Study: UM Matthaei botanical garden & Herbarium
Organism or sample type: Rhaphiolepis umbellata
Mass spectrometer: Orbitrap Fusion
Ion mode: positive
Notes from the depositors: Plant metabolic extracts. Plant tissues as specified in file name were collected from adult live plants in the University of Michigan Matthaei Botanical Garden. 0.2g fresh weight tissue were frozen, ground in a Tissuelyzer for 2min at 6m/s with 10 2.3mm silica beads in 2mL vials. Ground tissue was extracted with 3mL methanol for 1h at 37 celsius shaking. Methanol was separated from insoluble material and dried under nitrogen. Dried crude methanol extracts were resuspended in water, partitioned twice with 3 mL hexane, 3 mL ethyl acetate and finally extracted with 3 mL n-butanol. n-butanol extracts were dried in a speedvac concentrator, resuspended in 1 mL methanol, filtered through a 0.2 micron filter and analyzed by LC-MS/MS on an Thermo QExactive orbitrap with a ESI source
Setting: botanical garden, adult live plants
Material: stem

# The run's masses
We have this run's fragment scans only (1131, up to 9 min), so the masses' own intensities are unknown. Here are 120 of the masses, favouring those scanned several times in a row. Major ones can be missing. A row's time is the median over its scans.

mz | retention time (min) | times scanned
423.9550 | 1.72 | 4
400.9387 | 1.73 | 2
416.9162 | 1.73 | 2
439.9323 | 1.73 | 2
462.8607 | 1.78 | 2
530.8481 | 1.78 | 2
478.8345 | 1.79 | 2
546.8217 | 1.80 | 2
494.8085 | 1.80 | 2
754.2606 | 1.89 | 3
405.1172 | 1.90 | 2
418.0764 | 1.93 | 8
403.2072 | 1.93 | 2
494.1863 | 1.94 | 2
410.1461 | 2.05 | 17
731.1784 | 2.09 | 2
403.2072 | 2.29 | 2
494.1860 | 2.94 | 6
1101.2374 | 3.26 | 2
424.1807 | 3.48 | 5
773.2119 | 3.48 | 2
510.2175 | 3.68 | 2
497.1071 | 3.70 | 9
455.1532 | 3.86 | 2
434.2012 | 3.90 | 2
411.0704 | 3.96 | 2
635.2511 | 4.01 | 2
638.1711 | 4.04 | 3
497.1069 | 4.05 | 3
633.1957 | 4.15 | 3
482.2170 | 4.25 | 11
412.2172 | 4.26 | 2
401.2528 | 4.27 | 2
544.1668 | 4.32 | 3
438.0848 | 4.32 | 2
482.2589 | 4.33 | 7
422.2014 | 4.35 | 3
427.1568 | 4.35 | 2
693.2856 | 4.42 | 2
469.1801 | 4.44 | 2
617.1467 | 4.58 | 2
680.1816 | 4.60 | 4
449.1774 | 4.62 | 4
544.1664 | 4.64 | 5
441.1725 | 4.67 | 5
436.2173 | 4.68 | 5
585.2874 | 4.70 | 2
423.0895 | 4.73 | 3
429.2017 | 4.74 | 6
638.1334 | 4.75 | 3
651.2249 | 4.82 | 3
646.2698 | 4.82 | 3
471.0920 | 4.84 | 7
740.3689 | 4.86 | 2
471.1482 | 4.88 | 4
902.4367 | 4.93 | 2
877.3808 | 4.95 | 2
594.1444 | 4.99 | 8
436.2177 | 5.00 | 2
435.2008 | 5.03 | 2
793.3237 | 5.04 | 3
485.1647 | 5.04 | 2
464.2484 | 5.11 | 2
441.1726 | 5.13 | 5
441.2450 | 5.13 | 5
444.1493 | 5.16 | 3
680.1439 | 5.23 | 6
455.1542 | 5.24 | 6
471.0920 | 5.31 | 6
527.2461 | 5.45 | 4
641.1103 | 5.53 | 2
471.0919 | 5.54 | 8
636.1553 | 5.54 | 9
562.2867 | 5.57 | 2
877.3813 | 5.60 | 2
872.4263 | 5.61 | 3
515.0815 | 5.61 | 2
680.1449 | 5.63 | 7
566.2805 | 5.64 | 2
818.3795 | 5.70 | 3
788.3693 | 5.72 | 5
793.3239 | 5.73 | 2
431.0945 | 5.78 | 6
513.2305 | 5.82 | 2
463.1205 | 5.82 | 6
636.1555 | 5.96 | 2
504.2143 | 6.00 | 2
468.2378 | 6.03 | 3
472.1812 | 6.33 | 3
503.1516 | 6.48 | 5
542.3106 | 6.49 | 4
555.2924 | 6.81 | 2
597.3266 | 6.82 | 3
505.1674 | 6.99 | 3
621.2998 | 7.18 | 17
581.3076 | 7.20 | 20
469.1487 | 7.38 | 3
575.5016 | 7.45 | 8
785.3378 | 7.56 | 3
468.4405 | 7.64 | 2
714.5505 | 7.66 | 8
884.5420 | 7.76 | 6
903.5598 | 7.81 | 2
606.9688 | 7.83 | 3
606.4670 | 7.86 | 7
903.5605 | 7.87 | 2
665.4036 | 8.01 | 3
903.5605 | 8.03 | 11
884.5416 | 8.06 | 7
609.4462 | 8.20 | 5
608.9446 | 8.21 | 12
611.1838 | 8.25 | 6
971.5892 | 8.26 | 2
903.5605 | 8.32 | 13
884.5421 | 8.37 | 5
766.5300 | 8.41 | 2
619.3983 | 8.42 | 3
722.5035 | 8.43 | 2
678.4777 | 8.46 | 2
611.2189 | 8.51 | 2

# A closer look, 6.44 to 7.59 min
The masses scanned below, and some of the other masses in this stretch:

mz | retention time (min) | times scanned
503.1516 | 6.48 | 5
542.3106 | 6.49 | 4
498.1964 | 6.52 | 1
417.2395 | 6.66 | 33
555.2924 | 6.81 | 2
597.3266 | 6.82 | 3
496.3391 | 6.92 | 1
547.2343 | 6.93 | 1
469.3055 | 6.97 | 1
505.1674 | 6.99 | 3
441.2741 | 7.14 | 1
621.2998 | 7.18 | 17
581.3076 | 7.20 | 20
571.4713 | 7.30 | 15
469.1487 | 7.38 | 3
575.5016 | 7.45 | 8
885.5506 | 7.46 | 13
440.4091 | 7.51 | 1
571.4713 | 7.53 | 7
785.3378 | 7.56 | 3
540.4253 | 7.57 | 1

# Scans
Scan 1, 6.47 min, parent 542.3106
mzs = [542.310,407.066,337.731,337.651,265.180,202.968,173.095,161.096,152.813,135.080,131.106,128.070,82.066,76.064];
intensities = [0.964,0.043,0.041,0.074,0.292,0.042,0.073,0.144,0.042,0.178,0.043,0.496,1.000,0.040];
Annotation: Best ion formula, uncertain: C31H44NO7+. Another ion of the same compound would help confirm this.
Peak assignments:
82.066 = C5H8N+
128.070 = C6H10NO2+
131.106 = C7H15O2+
135.080 = C9H11O+
161.096 = C11H13O+
173.095 = C12H13O+
265.180 = C16H25O3+
542.310 = C31H44NO7+ (precursor)

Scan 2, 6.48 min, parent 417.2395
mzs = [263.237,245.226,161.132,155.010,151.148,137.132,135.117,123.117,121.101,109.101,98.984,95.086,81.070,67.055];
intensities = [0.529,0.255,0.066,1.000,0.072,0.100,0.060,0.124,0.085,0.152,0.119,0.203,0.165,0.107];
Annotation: Best ion formula, uncertain: C21H38O6P+.
Structure candidates for C21H37O6P [M+H]+, most likely first:
41% CPA(18:2(9Z,12Z)/0:0), CCCCCC=CCC=CCCCCCCCC(=O)OCC1COP(=O)(O)O1
59% not listed
Peak assignments:
67.055 = C5H7+
81.070 = C6H9+
95.086 = C7H11+
98.984 = H4O4P+
109.101 = C8H13+
121.101 = C9H13+
123.117 = C9H15+
135.117 = C10H15+
137.132 = C10H17+
151.148 = C11H19+
155.010 = C3H8O5P+
161.132 = C12H17+
245.226 = C18H29+ (C3H9O6P lost)
263.237 = C18H31O+ (C3H7O5P lost)

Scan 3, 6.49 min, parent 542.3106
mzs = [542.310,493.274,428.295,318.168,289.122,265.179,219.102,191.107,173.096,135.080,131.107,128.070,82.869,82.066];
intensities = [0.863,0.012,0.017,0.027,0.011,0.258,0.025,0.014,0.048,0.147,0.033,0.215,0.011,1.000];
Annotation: Low-mass fragments fit 135.080 C9H11O+, 128.070 C6H10NO2+.

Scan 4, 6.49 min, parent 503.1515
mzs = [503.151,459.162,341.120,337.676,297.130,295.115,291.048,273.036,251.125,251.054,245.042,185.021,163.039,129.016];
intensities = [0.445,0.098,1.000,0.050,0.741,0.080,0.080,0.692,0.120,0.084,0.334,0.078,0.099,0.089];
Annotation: Ion C23H28NaO11+, likely [M+Na]+ of C23H28O11; structure open.
Peak assignments:
129.016 = C3H6NaO4+
163.039 = C9H7O3+
185.021 = C9H6NaO3+
245.042 = C11H10NaO5+
251.054 = C12H11O6+
251.125 = C12H20NaO4+
273.036 = C12H10NaO6+
295.115 = C13H20NaO6+
297.130 = C13H22NaO6+
341.120 = C14H22NaO8+ (C9H6O3 lost)
459.162 = C22H28NaO9+ (CO2 lost)
503.151 = C23H28NaO11+ (precursor)

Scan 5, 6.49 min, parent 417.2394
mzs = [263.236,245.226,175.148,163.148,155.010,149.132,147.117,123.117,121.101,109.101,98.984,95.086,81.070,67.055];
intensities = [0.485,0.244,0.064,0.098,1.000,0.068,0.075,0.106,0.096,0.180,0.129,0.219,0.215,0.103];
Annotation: Best ion formula, uncertain: C21H38O6P+.
Structure candidates for C21H37O6P [M+H]+, most likely first:
41% CPA(18:2(9Z,12Z)/0:0), CCCCCC=CCC=CCCCCCCCC(=O)OCC1COP(=O)(O)O1
59% not listed
Peak assignments:
67.055 = C5H7+
81.070 = C6H9+
95.086 = C7H11+
98.984 = H4O4P+
109.101 = C8H13+
121.101 = C9H13+
123.117 = C9H15+
147.117 = C11H15+
149.132 = C11H17+
155.010 = C3H8O5P+
163.148 = C12H19+
175.148 = C13H19+
245.226 = C18H29+ (C3H9O6P lost)
263.236 = C18H31O+ (C3H7O5P lost)

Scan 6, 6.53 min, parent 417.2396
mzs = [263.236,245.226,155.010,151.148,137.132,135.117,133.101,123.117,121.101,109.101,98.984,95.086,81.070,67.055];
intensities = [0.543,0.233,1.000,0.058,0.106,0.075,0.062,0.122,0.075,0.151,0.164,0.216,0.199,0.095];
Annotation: Best ion formula, uncertain: C21H38O6P+.
Structure candidates for C21H37O6P [M+H]+, most likely first:
41% CPA(18:2(9Z,12Z)/0:0), CCCCCC=CCC=CCCCCCCCC(=O)OCC1COP(=O)(O)O1
59% not listed
Peak assignments:
67.055 = C5H7+
81.070 = C6H9+
95.086 = C7H11+
98.984 = H4O4P+
109.101 = C8H13+
121.101 = C9H13+
123.117 = C9H15+
133.101 = C10H13+
135.117 = C10H15+
137.132 = C10H17+
151.148 = C11H19+
155.010 = C3H8O5P+
245.226 = C18H29+ (C3H9O6P lost)
263.236 = C18H31O+ (C3H7O5P lost)

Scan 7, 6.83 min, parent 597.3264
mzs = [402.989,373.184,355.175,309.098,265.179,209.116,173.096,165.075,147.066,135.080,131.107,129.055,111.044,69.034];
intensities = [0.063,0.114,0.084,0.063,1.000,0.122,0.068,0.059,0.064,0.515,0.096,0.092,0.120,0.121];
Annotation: Tentative formulas, best first: C31H49O11+, score 0.67. Top candidate: [M+H]+ of C31H48O11. Under C31H49O11+: assigned product ions: 373.184 C18H29O8+, 355.175 C18H27O7+, 265.179 C16H25O3+, 209.116 C12H17O3+, 173.096 C12H13O+, 165.075 C6H13O5+, 147.066 C6H11O4+, 135.080 C9H11O+, 131.107 C7H15O2+, 129.055 C6H9O3+, 111.044 C6H7O2+, 69.034 C4H5O+.

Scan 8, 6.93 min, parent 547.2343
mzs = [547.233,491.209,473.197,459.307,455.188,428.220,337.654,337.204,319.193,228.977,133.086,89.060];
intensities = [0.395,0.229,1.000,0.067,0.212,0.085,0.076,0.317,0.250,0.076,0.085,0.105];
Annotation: Low-mass fragments fit 133.086 C6H13O3+, 89.060 C4H9O2+. Tentative formulas, best first: C27H40NaO8S+, score 0.08.

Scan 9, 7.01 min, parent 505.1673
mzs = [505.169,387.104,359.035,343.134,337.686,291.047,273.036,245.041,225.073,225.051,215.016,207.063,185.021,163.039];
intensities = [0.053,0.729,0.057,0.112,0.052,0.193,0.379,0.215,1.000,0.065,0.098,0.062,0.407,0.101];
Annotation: Ion C23H30NaO11+, likely [M+Na]+ of C23H30O11; structure open.
Peak assignments:
163.039 = C9H7O3+
185.021 = C9H6NaO3+
207.063 = C9H12NaO4+
215.016 = C6H8NaO7+
225.051 = C12H10NaO3+
225.073 = C9H14NaO5+
245.041 = C11H10NaO5+
273.036 = C12H10NaO6+
291.047 = C12H12NaO7+
387.104 = C18H20NaO8+ (C5H10O3 lost)
505.169 = C23H30NaO11+ (precursor)

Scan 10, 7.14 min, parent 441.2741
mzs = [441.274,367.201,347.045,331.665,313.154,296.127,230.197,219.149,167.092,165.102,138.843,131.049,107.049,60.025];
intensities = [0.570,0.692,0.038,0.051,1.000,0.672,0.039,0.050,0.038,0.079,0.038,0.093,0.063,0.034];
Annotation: Ion C26H37N2O4+, likely [M+H]+ of C26H36N2O4; structure open.
Peak assignments:
107.049 = C7H7O+
131.049 = C9H7O+
165.102 = C9H13N2O+
219.149 = C13H19N2O+
296.127 = C18H18NO3+ (C8H19NO lost)
313.154 = C18H21N2O3+ (C8H16O lost)
367.201 = C22H27N2O3+ (C4H10O lost)
441.274 = C26H37N2O4+ (precursor)

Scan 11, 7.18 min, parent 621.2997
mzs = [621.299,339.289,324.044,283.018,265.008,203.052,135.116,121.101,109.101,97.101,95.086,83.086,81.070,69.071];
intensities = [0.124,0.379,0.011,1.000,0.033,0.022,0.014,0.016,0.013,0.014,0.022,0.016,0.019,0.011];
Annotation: Ion C27H51NaO12P+, likely [M+Na]+ of C27H51O12P; structure open. Class: Glycerophospholipids.
Peak assignments:
283.018 = C6H13NaO9P+
339.289 = C21H39O3+
621.299 = C27H51NaO12P+ (precursor)

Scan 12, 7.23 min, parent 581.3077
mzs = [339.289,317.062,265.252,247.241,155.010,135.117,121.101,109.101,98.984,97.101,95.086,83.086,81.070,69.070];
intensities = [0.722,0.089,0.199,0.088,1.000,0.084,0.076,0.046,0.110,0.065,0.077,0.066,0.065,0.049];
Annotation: A weak lead: LPI 18:1, C27H51O12P, [M+H-H2O]+.
Peak assignments:
69.070 = C5H9+
81.070 = C6H9+
83.086 = C6H11+
95.086 = C7H11+
97.101 = C7H13+
98.984 = H4O4P+
109.101 = C8H13+
121.101 = C9H13+
135.117 = C10H15+
155.010 = C3H8O5P+
247.241 = C18H31+
265.252 = C18H33O+
317.062 = C9H18O10P+
339.289 = C21H39O3+

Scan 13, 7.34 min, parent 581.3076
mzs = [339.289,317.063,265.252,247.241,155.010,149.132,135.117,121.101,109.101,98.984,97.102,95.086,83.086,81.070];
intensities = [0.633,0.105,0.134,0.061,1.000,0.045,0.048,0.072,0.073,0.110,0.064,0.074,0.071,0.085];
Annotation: A weak lead: LPI 18:1, C27H51O12P, [M+H-H2O]+.
Peak assignments:
81.070 = C6H9+
83.086 = C6H11+
95.086 = C7H11+
97.102 = C7H13+
98.984 = H4O4P+
109.101 = C8H13+
121.101 = C9H13+
135.117 = C10H15+
149.132 = C11H17+
155.010 = C3H8O5P+
247.241 = C18H31+
265.252 = C18H33O+
317.063 = C9H18O10P+
339.289 = C21H39O3+

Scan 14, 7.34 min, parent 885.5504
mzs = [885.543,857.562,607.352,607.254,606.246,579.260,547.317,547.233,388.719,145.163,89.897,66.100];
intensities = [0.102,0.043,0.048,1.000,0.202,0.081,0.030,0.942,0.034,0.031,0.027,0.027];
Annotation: [M+H]+ of C55H72N4O6; a weak lead is Pheophytin-b, C=Cc1c(C)c2cc3nc(c4c5[nH]c(cc6nc(cc1[nH]2)C(C=O)=C6CC)c(C)c5C(=O)C4C(=O)OC)C(CCC(=O)OCC=C(C)CCCC(C)CCCC(C)CCCC(C)C)C3C or something close to it. Class: Tetrapyrroles and derivatives.
Peak assignments:
547.233 = C33H31N4O4+
579.260 = C34H35N4O5+
606.246 = C35H34N4O6+•
607.254 = C35H35N4O6+
607.352 = C39H47N2O4+
885.543 = C55H73N4O6+ (precursor)

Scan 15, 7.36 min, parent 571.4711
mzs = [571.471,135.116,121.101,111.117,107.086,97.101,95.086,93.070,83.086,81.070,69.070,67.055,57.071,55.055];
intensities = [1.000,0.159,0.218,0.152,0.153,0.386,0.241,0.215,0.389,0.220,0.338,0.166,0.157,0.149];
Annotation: Best ion formula, uncertain: C37H63O4+.
Peak assignments:
55.055 = C4H7+
57.071 = C4H9+
67.055 = C5H7+
69.070 = C5H9+
81.070 = C6H9+
83.086 = C6H11+
93.070 = C7H9+
95.086 = C7H11+
97.101 = C7H13+
107.086 = C8H11+
111.117 = C8H15+
121.101 = C9H13+
135.116 = C10H15+
571.471 = C37H63O4+ (precursor)

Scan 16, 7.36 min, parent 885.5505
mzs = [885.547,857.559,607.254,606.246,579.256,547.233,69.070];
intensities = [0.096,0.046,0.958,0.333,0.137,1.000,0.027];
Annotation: [M+H]+ of C55H72N4O6; a weak lead is Pheophytin-b, C=Cc1c(C)c2cc3nc(c4c5[nH]c(cc6nc(cc1[nH]2)C(C=O)=C6CC)c(C)c5C(=O)C4C(=O)OC)C(CCC(=O)OCC=C(C)CCCC(C)CCCC(C)CCCC(C)C)C3C or something close to it. Class: Tetrapyrroles and derivatives.
Peak assignments:
547.233 = C33H31N4O4+
606.246 = C35H34N4O6+•
607.254 = C35H35N4O6+
885.547 = C55H73N4O6+ (precursor)

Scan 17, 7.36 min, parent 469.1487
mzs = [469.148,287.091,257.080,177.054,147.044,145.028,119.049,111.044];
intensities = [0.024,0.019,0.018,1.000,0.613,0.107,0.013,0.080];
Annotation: The ion is C25H25O9+. Class: Cinnamic acids and derivatives.
Peak assignments:
111.044 = C6H7O2+
145.028 = C9H5O2+
147.044 = C9H7O2+
177.054 = C10H9O3+
469.148 = C25H25O9+ (precursor)

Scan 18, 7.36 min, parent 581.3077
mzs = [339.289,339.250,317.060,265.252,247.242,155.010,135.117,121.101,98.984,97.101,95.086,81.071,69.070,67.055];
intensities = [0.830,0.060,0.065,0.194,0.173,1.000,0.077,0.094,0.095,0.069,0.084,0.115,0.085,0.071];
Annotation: A weak lead: LPI 18:1, C27H51O12P, [M+H-H2O]+.
Peak assignments:
67.055 = C5H7+
69.070 = C5H9+
81.071 = C6H9+
95.086 = C7H11+
97.101 = C7H13+
98.984 = H4O4P+
121.101 = C9H13+
135.117 = C10H15+
155.010 = C3H8O5P+
247.242 = C18H31+
265.252 = C18H33O+
339.289 = C21H39O3+

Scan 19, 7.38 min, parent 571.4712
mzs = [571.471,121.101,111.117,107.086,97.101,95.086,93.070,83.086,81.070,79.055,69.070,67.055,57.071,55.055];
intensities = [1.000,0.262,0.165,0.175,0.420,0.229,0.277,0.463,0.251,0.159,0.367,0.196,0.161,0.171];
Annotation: Best ion formula, uncertain: C37H63O4+.
Peak assignments:
55.055 = C4H7+
57.071 = C4H9+
67.055 = C5H7+
69.070 = C5H9+
79.055 = C6H7+
81.070 = C6H9+
83.086 = C6H11+
93.070 = C7H9+
95.086 = C7H11+
97.101 = C7H13+
107.086 = C8H11+
111.117 = C8H15+
121.101 = C9H13+
571.471 = C37H63O4+ (precursor)

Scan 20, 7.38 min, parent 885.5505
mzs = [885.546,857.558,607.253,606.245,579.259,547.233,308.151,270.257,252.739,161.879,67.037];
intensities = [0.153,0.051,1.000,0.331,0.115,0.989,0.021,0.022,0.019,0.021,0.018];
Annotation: [M+H]+ of C55H72N4O6; a weak lead is Pheophytin-b, C=Cc1c(C)c2cc3nc(c4c5[nH]c(cc6nc(cc1[nH]2)C(C=O)=C6CC)c(C)c5C(=O)C4C(=O)OC)C(CCC(=O)OCC=C(C)CCCC(C)CCCC(C)CCCC(C)C)C3C or something close to it. Class: Tetrapyrroles and derivatives.
Peak assignments:
547.233 = C33H31N4O4+
579.259 = C34H35N4O5+
606.245 = C35H34N4O6+•
607.253 = C35H35N4O6+
857.558 = C54H73N4O5+ (CO lost)
885.546 = C55H73N4O6+ (precursor)

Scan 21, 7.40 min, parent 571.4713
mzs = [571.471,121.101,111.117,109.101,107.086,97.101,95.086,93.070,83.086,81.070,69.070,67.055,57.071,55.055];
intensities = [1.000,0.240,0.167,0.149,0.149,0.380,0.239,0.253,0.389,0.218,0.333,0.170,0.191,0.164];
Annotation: Best ion formula, uncertain: C37H63O4+.
Peak assignments:
55.055 = C4H7+
57.071 = C4H9+
67.055 = C5H7+
69.070 = C5H9+
81.070 = C6H9+
83.086 = C6H11+
93.070 = C7H9+
95.086 = C7H11+
97.101 = C7H13+
107.086 = C8H11+
109.101 = C8H13+
111.117 = C8H15+
121.101 = C9H13+
571.471 = C37H63O4+ (precursor)

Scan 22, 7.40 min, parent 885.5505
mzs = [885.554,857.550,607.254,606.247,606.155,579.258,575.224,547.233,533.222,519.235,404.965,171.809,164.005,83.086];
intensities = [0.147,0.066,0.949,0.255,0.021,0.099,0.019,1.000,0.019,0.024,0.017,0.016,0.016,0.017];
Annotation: [M+H]+ of C55H72N4O6; a weak lead is Pheophytin-b, C=Cc1c(C)c2cc3nc(c4c5[nH]c(cc6nc(cc1[nH]2)C(C=O)=C6CC)c(C)c5C(=O)C4C(=O)OC)C(CCC(=O)OCC=C(C)CCCC(C)CCCC(C)CCCC(C)C)C3C or something close to it. Class: Tetrapyrroles and derivatives.
Peak assignments:
547.233 = C33H31N4O4+
579.258 = C34H35N4O5+
606.247 = C35H34N4O6+•
607.254 = C35H35N4O6+
885.554 = C55H73N4O6+ (precursor)

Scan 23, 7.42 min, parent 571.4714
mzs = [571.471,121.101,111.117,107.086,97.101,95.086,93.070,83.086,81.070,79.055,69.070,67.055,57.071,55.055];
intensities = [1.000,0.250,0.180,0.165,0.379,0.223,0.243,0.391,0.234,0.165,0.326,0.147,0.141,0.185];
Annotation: Best ion formula, uncertain: C37H63O4+.
Peak assignments:
55.055 = C4H7+
57.071 = C4H9+
67.055 = C5H7+
69.070 = C5H9+
79.055 = C6H7+
81.070 = C6H9+
83.086 = C6H11+
93.070 = C7H9+
95.086 = C7H11+
97.101 = C7H13+
107.086 = C8H11+
111.117 = C8H15+
121.101 = C9H13+
571.471 = C37H63O4+ (precursor)

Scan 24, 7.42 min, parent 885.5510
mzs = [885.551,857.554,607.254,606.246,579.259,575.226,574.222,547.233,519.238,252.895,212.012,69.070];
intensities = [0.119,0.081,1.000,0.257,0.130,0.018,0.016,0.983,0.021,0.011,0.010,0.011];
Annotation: [M+H]+ of C55H72N4O6; a weak lead is Pheophytin-b, C=Cc1c(C)c2cc3nc(c4c5[nH]c(cc6nc(cc1[nH]2)C(C=O)=C6CC)c(C)c5C(=O)C4C(=O)OC)C(CCC(=O)OCC=C(C)CCCC(C)CCCC(C)CCCC(C)C)C3C or something close to it. Class: Tetrapyrroles and derivatives.
Peak assignments:
547.233 = C33H31N4O4+
579.259 = C34H35N4O5+
606.246 = C35H34N4O6+•
607.254 = C35H35N4O6+
857.554 = C54H73N4O5+ (CO lost)
885.551 = C55H73N4O6+ (precursor)

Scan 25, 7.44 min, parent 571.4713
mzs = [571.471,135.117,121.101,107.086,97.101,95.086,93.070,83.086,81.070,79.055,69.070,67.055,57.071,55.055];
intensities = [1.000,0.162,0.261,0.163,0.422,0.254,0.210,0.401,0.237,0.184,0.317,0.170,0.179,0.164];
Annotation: Best ion formula, uncertain: C37H63O4+.
Peak assignments:
55.055 = C4H7+
57.071 = C4H9+
67.055 = C5H7+
69.070 = C5H9+
79.055 = C6H7+
81.070 = C6H9+
83.086 = C6H11+
93.070 = C7H9+
95.086 = C7H11+
97.101 = C7H13+
107.086 = C8H11+
121.101 = C9H13+
135.117 = C10H15+
571.471 = C37H63O4+ (precursor)

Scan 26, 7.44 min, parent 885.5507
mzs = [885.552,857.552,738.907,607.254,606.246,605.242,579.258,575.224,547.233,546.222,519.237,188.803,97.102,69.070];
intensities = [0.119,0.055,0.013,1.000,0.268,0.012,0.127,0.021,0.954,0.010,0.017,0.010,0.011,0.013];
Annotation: [M+H]+ of C55H72N4O6; a weak lead is Pheophytin-b, C=Cc1c(C)c2cc3nc(c4c5[nH]c(cc6nc(cc1[nH]2)C(C=O)=C6CC)c(C)c5C(=O)C4C(=O)OC)C(CCC(=O)OCC=C(C)CCCC(C)CCCC(C)CCCC(C)C)C3C or something close to it. Class: Tetrapyrroles and derivatives.
Peak assignments:
547.233 = C33H31N4O4+
579.258 = C34H35N4O5+
606.246 = C35H34N4O6+•
607.254 = C35H35N4O6+
885.552 = C55H73N4O6+ (precursor)

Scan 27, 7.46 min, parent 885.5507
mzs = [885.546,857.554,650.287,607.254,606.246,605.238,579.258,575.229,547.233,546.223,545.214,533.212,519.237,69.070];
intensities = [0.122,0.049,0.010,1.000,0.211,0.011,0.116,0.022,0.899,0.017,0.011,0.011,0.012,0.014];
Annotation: [M+H]+ of C55H72N4O6; a weak lead is Pheophytin-b, C=Cc1c(C)c2cc3nc(c4c5[nH]c(cc6nc(cc1[nH]2)C(C=O)=C6CC)c(C)c5C(=O)C4C(=O)OC)C(CCC(=O)OCC=C(C)CCCC(C)CCCC(C)CCCC(C)C)C3C or something close to it. Class: Tetrapyrroles and derivatives.
Peak assignments:
547.233 = C33H31N4O4+
606.246 = C35H34N4O6+•
607.254 = C35H35N4O6+
857.554 = C54H73N4O5+ (CO lost)
885.546 = C55H73N4O6+ (precursor)

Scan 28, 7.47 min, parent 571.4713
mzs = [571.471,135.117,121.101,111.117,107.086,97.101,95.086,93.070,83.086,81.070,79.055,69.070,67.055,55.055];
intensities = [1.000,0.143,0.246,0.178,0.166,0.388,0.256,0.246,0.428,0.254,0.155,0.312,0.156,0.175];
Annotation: Best ion formula, uncertain: C37H63O4+.
Peak assignments:
55.055 = C4H7+
67.055 = C5H7+
69.070 = C5H9+
79.055 = C6H7+
81.070 = C6H9+
83.086 = C6H11+
93.070 = C7H9+
95.086 = C7H11+
97.101 = C7H13+
107.086 = C8H11+
111.117 = C8H15+
121.101 = C9H13+
135.117 = C10H15+
571.471 = C37H63O4+ (precursor)

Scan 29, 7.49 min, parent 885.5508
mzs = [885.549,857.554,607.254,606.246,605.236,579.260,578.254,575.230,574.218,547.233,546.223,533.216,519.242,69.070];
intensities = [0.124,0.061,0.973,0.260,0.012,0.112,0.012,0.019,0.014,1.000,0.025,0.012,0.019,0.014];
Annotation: [M+H]+ of C55H72N4O6; a weak lead is Pheophytin-b, C=Cc1c(C)c2cc3nc(c4c5[nH]c(cc6nc(cc1[nH]2)C(C=O)=C6CC)c(C)c5C(=O)C4C(=O)OC)C(CCC(=O)OCC=C(C)CCCC(C)CCCC(C)CCCC(C)C)C3C or something close to it. Class: Tetrapyrroles and derivatives.
Peak assignments:
547.233 = C33H31N4O4+
579.260 = C34H35N4O5+
606.246 = C35H34N4O6+•
607.254 = C35H35N4O6+
885.549 = C55H73N4O6+ (precursor)

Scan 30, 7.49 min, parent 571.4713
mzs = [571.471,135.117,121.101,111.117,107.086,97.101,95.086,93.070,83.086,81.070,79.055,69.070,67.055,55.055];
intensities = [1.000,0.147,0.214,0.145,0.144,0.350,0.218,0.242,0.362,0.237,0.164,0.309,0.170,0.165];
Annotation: Best ion formula, uncertain: C37H63O4+.
Peak assignments:
55.055 = C4H7+
67.055 = C5H7+
69.070 = C5H9+
79.055 = C6H7+
81.070 = C6H9+
83.086 = C6H11+
93.070 = C7H9+
95.086 = C7H11+
97.101 = C7H13+
107.086 = C8H11+
111.117 = C8H15+
121.101 = C9H13+
135.117 = C10H15+
571.471 = C37H63O4+ (precursor)

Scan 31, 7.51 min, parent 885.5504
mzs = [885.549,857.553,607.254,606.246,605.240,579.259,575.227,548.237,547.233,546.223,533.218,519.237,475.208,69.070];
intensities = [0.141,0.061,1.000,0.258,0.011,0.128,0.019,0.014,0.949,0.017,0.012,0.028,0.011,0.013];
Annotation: [M+H]+ of C55H72N4O6; a weak lead is Pheophytin-b, C=Cc1c(C)c2cc3nc(c4c5[nH]c(cc6nc(cc1[nH]2)C(C=O)=C6CC)c(C)c5C(=O)C4C(=O)OC)C(CCC(=O)OCC=C(C)CCCC(C)CCCC(C)CCCC(C)C)C3C or something close to it. Class: Tetrapyrroles and derivatives.
Peak assignments:
547.233 = C33H31N4O4+
579.259 = C34H35N4O5+
606.246 = C35H34N4O6+•
607.254 = C35H35N4O6+
885.549 = C55H73N4O6+ (precursor)

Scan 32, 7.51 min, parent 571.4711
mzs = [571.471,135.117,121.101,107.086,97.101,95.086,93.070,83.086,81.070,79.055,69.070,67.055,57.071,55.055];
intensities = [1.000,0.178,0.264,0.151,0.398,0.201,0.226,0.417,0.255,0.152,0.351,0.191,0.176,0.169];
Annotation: Best ion formula, uncertain: C37H63O4+.
Peak assignments:
55.055 = C4H7+
57.071 = C4H9+
67.055 = C5H7+
69.070 = C5H9+
79.055 = C6H7+
81.070 = C6H9+
83.086 = C6H11+
93.070 = C7H9+
95.086 = C7H11+
97.101 = C7H13+
107.086 = C8H11+
121.101 = C9H13+
135.117 = C10H15+
571.471 = C37H63O4+ (precursor)

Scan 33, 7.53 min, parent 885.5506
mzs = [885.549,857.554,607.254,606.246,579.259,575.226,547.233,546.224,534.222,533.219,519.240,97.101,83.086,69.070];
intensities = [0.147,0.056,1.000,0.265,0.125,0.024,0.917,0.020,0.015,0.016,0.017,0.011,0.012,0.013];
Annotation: [M+H]+ of C55H72N4O6; a weak lead is Pheophytin-b, C=Cc1c(C)c2cc3nc(c4c5[nH]c(cc6nc(cc1[nH]2)C(C=O)=C6CC)c(C)c5C(=O)C4C(=O)OC)C(CCC(=O)OCC=C(C)CCCC(C)CCCC(C)CCCC(C)C)C3C or something close to it. Class: Tetrapyrroles and derivatives.
Peak assignments:
547.233 = C33H31N4O4+
579.259 = C34H35N4O5+
606.246 = C35H34N4O6+•
607.254 = C35H35N4O6+
857.554 = C54H73N4O5+ (CO lost)
885.549 = C55H73N4O6+ (precursor)

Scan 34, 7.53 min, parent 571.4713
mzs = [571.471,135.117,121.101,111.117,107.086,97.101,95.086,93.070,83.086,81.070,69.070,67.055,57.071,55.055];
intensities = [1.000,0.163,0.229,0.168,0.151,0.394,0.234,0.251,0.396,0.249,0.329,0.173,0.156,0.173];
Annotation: Best ion formula, uncertain: C37H63O4+.
Peak assignments:
55.055 = C4H7+
57.071 = C4H9+
67.055 = C5H7+
69.070 = C5H9+
81.070 = C6H9+
83.086 = C6H11+
93.070 = C7H9+
95.086 = C7H11+
97.101 = C7H13+
107.086 = C8H11+
111.117 = C8H15+
121.101 = C9H13+
135.117 = C10H15+
571.471 = C37H63O4+ (precursor)

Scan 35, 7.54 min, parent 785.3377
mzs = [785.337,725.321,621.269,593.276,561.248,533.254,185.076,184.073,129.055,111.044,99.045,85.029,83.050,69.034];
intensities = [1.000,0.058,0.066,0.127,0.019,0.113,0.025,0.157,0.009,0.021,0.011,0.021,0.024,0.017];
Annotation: Low-mass fragments fit 129.055 C6H9O3+, 111.044 C6H7O2+, 85.029 C4H5O2+.

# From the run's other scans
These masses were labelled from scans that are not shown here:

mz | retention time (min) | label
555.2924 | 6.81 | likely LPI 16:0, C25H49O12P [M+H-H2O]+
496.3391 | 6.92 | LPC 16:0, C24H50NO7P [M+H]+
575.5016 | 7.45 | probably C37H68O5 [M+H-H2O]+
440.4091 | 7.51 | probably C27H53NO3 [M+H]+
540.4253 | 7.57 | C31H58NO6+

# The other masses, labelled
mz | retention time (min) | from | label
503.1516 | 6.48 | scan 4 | probably C23H28O11 [M+Na]+
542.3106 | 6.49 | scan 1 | tentatively C31H44NO7+
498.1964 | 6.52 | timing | probably [M+NH4]+ of the molecule that gives 503.1516 (C23H28O11)
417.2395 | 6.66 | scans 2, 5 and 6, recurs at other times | tentatively C21H38O6P+ (perhaps background, or a peak's tail)
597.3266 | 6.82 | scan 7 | unlabelled
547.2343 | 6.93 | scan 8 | unlabelled
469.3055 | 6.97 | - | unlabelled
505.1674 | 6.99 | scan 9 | probably C23H30O11 [M+Na]+
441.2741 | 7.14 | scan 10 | probably C26H36N2O4 [M+H]+
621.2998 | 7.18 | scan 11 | probably C27H51O12P [M+Na]+
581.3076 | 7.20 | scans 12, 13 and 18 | tentatively LPI 18:1, C27H51O12P [M+H-H2O]+
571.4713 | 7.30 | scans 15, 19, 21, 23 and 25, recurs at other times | tentatively C37H63O4+ (perhaps background, or a peak's tail)
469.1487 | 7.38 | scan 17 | C25H25O9+
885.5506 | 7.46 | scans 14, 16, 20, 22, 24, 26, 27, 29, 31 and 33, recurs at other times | tentatively Pheophytin-b or an isomer, C55H72N4O6 [M+H]+ (perhaps background, or a peak's tail)
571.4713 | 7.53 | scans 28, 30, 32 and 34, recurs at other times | tentatively C37H63O4+ (perhaps background, or a peak's tail)
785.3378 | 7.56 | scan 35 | unlabelled

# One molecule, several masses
- At 6.48 min, 2 masses probably come from one molecule, C23H28O11: 503.1516 [M+Na]+ and 498.1964 [M+NH4]+.